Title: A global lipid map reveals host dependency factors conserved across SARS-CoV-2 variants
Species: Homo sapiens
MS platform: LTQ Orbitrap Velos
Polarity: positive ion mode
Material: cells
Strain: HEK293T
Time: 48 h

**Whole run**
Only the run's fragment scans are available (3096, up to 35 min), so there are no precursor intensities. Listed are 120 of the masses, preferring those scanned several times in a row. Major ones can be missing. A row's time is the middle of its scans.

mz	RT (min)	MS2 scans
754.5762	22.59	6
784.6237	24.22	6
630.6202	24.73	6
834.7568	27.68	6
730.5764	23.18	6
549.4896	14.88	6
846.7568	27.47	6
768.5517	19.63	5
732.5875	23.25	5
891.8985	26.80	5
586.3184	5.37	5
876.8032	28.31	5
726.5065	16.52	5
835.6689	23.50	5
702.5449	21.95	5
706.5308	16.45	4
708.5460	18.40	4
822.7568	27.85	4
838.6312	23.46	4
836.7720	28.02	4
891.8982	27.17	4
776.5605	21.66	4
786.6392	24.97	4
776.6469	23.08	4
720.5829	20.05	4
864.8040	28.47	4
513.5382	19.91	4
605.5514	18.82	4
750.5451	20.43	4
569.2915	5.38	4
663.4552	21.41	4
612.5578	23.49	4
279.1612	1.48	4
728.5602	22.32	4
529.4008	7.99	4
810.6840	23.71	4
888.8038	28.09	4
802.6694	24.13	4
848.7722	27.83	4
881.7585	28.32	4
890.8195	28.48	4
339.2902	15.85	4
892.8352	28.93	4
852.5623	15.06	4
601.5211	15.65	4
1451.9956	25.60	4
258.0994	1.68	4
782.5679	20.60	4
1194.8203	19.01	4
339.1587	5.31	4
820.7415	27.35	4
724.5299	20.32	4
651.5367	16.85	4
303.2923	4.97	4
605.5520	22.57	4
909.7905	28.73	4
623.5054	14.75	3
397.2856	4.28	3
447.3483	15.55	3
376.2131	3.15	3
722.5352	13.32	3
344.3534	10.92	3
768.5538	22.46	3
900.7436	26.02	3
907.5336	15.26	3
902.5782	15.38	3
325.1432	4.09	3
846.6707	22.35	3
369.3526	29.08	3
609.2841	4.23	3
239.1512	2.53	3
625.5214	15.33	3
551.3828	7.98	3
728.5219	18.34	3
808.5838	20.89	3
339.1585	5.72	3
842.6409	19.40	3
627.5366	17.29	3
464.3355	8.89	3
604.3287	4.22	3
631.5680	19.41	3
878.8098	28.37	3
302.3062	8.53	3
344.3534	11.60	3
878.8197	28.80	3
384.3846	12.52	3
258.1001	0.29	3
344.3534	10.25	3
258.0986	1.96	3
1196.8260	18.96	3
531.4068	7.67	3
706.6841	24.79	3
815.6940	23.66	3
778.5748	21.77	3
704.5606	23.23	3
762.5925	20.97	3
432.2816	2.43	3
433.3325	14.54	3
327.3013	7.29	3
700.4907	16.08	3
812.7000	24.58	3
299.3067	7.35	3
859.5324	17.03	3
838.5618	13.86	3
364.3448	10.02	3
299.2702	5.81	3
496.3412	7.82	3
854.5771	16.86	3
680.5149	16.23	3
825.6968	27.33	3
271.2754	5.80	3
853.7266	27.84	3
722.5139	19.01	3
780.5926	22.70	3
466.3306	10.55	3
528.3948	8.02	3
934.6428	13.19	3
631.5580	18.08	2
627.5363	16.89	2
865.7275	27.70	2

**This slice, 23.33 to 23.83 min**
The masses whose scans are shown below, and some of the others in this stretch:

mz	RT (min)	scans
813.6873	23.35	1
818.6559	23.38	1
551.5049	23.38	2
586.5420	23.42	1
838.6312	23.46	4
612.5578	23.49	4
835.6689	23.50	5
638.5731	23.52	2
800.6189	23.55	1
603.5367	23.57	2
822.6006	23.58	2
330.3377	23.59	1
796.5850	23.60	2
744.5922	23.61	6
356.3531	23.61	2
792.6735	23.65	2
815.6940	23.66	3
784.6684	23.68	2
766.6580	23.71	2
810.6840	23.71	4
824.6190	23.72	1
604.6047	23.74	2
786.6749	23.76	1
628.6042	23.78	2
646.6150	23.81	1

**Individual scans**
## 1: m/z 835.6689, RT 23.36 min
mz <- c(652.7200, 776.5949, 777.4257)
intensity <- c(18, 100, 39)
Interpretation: A weak lead: SM 42:2;O2, C47H93N2O6P, [M+Na]+.
Assigned peaks: 776.5949 C44H84NNaO6P+ (loss of C3H9N)

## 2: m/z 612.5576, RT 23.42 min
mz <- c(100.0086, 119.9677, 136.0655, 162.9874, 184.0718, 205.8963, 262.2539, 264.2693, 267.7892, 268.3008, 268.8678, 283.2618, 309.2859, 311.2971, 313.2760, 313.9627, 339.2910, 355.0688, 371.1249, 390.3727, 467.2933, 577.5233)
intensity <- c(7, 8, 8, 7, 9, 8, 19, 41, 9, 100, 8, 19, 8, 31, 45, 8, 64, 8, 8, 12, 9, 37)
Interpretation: Composition C37H74NO5+; not identified further. This scan alone may not settle the call.
Assigned peaks: 262.2539 C18H32N+; 264.2693 C18H34N+; 268.3008 C18H38N+; 339.2910 C21H39O3+

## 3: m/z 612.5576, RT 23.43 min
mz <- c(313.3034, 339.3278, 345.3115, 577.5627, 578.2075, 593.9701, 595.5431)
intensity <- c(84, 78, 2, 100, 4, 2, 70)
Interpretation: Tentative composition C37H74NO5+. Some main peaks are unassigned, so the spectrum may be mixed.

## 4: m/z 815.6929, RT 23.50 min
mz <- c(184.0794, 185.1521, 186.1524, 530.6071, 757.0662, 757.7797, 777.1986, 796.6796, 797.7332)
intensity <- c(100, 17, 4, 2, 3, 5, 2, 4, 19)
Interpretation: Tentative composition C47H94N2O6P+. What was isolated is the M+2 isotope of that ion.

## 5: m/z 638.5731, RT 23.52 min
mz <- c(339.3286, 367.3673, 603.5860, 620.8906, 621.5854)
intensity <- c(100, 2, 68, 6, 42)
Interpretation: Composition C39H76NO5+; not identified further. This scan alone may not settle the call. Some main peaks are unassigned, so the spectrum may be mixed.

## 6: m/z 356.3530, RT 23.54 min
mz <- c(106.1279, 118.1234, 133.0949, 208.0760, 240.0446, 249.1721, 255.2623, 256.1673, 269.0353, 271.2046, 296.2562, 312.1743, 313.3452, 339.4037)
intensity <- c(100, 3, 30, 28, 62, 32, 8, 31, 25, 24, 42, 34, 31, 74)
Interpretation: Tentative composition C22H46NO2+. Some main peaks are unassigned, so the spectrum may be mixed.

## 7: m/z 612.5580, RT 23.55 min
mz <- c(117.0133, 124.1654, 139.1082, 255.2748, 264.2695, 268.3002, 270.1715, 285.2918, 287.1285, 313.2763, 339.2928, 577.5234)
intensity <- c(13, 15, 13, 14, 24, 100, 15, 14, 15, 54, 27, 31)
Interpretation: Composition C37H74NO5+; not identified further.

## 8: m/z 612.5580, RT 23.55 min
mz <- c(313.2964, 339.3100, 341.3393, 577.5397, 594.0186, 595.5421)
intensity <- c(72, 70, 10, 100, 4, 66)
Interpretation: Composition C37H74NO5+; not identified further. This scan alone may not settle the call.

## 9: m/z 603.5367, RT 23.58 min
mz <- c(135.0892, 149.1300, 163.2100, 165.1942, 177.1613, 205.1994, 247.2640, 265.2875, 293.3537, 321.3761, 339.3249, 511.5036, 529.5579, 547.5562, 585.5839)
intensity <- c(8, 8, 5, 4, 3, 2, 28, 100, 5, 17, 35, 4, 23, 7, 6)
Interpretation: Tentative composition C39H71O4+.

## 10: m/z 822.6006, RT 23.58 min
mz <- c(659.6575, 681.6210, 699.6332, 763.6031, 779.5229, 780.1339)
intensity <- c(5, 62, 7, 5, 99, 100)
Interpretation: Tentative composition C45H86NNaO8P+. This scan alone may not settle the call. Some main peaks are unassigned, so the spectrum may be mixed.

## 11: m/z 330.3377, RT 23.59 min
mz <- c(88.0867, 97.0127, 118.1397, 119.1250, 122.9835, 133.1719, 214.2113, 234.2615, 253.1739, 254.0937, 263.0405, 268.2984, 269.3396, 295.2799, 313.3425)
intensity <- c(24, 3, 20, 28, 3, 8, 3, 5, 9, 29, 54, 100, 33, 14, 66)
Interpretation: Tentative composition C20H44NO2+. Some main peaks are unassigned, so the spectrum may be mixed.

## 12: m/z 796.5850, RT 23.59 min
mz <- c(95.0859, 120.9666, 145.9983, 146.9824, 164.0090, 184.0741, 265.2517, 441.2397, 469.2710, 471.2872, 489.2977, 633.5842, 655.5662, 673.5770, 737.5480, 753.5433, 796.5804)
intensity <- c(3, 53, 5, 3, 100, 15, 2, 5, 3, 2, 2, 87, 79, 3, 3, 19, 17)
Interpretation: Tentative composition C43H84NNaO8P+.
Assigned peaks: 145.9983 C2H6NNaO3P+; 164.0090 C2H8NNaO4P+; 441.2397 C21H39NaO6P+; 633.5842 C41H77O4+; 655.5662 C41H76NaO4+; 753.5433 C41H79NaO8P+ (loss of C2H5N); 796.5804 precursor

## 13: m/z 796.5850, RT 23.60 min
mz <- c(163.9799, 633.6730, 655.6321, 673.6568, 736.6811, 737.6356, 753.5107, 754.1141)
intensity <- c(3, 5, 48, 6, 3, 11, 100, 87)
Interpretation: Tentative composition C43H84NNaO8P+. This scan alone may not settle the call. Some main peaks are unassigned, so the spectrum may be mixed.

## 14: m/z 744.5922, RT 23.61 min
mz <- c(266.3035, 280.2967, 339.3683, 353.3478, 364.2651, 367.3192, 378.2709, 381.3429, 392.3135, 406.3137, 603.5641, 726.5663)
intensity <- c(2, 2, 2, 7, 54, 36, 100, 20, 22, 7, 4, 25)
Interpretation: Composition C42H83NO7P+; not identified further.

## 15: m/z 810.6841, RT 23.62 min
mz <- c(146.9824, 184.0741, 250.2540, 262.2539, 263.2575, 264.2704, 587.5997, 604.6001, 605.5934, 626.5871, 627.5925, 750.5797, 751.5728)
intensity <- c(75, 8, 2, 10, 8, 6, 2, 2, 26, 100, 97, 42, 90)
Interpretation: Tentative composition C48H92NO8+.

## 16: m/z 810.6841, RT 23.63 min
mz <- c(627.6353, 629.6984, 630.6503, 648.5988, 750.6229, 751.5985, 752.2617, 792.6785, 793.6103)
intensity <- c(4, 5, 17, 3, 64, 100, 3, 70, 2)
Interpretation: Tentative composition C48H92NO8+. This scan alone may not settle the call.

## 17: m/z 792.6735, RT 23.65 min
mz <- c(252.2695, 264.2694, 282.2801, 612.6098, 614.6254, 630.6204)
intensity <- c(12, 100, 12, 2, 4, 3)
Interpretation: Probably HexCer 42:2;O2, C48H91NO8, as [M+H-H2O]+.
Assigned peaks: 252.2695 C17H34N+; 264.2694 C18H34N+; 282.2801 C18H36NO+; 614.6254 C42H80NO+

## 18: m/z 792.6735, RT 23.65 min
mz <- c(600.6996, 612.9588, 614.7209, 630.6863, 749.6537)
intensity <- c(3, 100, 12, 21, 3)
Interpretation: Composition C48H90NO7+; not identified further. This scan alone may not settle the call. Some main peaks are unassigned, so the spectrum may be mixed.

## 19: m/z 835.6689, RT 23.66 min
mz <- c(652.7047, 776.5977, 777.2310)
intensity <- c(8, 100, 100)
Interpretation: Tentative composition C47H93N2NaO6P+.

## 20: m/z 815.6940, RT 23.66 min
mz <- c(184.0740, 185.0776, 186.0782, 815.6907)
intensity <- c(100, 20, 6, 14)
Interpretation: Probably SM 42:2;O2, C47H93N2O6P, as [M+H]+. What was isolated is the M+2 isotope of that ion.

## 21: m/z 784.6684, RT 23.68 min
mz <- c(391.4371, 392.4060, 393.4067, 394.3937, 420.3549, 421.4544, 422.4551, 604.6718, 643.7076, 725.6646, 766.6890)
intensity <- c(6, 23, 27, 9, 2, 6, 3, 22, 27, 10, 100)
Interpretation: Tentative composition C46H90NO8+. Some main peaks are unassigned, so the spectrum may be mixed.

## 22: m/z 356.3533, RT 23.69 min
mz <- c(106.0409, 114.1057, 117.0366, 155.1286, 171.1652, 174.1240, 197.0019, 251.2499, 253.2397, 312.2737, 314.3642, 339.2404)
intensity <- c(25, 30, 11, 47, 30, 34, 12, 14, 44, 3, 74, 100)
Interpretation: Composition C22H46NO2+; not identified further. Some main peaks are unassigned, so the spectrum may be mixed.

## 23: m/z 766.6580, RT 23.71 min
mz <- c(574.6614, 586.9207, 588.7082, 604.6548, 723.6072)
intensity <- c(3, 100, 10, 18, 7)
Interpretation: Composition C46H88NO7+; not identified further. This scan alone may not settle the call. Some main peaks are unassigned, so the spectrum may be mixed.

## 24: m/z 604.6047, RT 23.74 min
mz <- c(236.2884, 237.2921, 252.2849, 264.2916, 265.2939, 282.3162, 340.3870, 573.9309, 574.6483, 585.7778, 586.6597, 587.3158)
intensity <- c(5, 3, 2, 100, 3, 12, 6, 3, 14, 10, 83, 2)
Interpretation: Tentative composition C40H78NO2+. This scan alone may not settle the call. Some main peaks are unassigned, so the spectrum may be mixed.

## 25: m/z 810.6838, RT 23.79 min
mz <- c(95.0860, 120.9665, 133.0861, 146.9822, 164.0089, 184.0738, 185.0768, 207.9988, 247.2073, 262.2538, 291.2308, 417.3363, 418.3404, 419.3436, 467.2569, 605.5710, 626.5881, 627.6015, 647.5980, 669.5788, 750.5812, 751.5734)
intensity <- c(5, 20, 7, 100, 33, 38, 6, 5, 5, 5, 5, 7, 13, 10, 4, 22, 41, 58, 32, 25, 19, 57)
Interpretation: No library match. No formula scored well. Small ions: 133.0861 C6H13O3+, 95.0860 C7H11+.

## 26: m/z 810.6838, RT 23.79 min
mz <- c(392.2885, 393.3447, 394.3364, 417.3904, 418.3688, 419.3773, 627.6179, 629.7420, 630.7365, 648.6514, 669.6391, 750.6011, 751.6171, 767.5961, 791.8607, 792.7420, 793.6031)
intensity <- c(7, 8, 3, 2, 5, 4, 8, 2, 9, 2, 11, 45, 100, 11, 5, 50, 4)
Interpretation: Tentative composition C48H92NO8+. This scan alone may not settle the call. Some main peaks are unassigned, so the spectrum may be mixed.

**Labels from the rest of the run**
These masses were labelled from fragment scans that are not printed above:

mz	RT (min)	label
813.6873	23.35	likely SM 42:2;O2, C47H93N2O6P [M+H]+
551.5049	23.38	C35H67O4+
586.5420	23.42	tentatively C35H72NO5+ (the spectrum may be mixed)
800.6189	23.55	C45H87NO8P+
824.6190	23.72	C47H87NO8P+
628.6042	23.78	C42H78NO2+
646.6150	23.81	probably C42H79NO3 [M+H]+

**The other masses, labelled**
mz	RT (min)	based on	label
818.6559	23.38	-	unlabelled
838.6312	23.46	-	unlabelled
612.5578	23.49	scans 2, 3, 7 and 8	probably C37H74NO5+
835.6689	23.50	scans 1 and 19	tentatively SM 42:2;O2, C47H93N2O6P [M+Na]+
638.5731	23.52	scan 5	probably C39H76NO5+ (the spectrum may be mixed)
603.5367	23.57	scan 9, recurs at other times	tentatively C39H71O4+ (perhaps background, or a peak's tail)
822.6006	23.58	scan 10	tentatively C45H86NNaO8P+ (the spectrum may be mixed)
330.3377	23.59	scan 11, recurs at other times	tentatively C20H44NO2+ (the spectrum may be mixed) (perhaps background, or a peak's tail)
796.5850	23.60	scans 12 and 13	tentatively C43H84NNaO8P+
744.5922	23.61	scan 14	probably C42H83NO7P+
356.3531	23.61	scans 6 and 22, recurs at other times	tentatively C22H46NO2+ (the spectrum may be mixed) (perhaps background, or a peak's tail)
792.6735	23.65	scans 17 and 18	likely HexCer 42:2;O2, C48H91NO8 [M+H-H2O]+
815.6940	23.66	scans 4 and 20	perhaps an isotope peak of C47H94N2O6P+
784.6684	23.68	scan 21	tentatively C46H90NO8+ (the spectrum may be mixed)
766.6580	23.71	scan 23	probably C46H88NO7+ (the spectrum may be mixed)
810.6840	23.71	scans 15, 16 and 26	tentatively C48H92NO8+
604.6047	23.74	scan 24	tentatively C40H78NO2+ (the spectrum may be mixed)
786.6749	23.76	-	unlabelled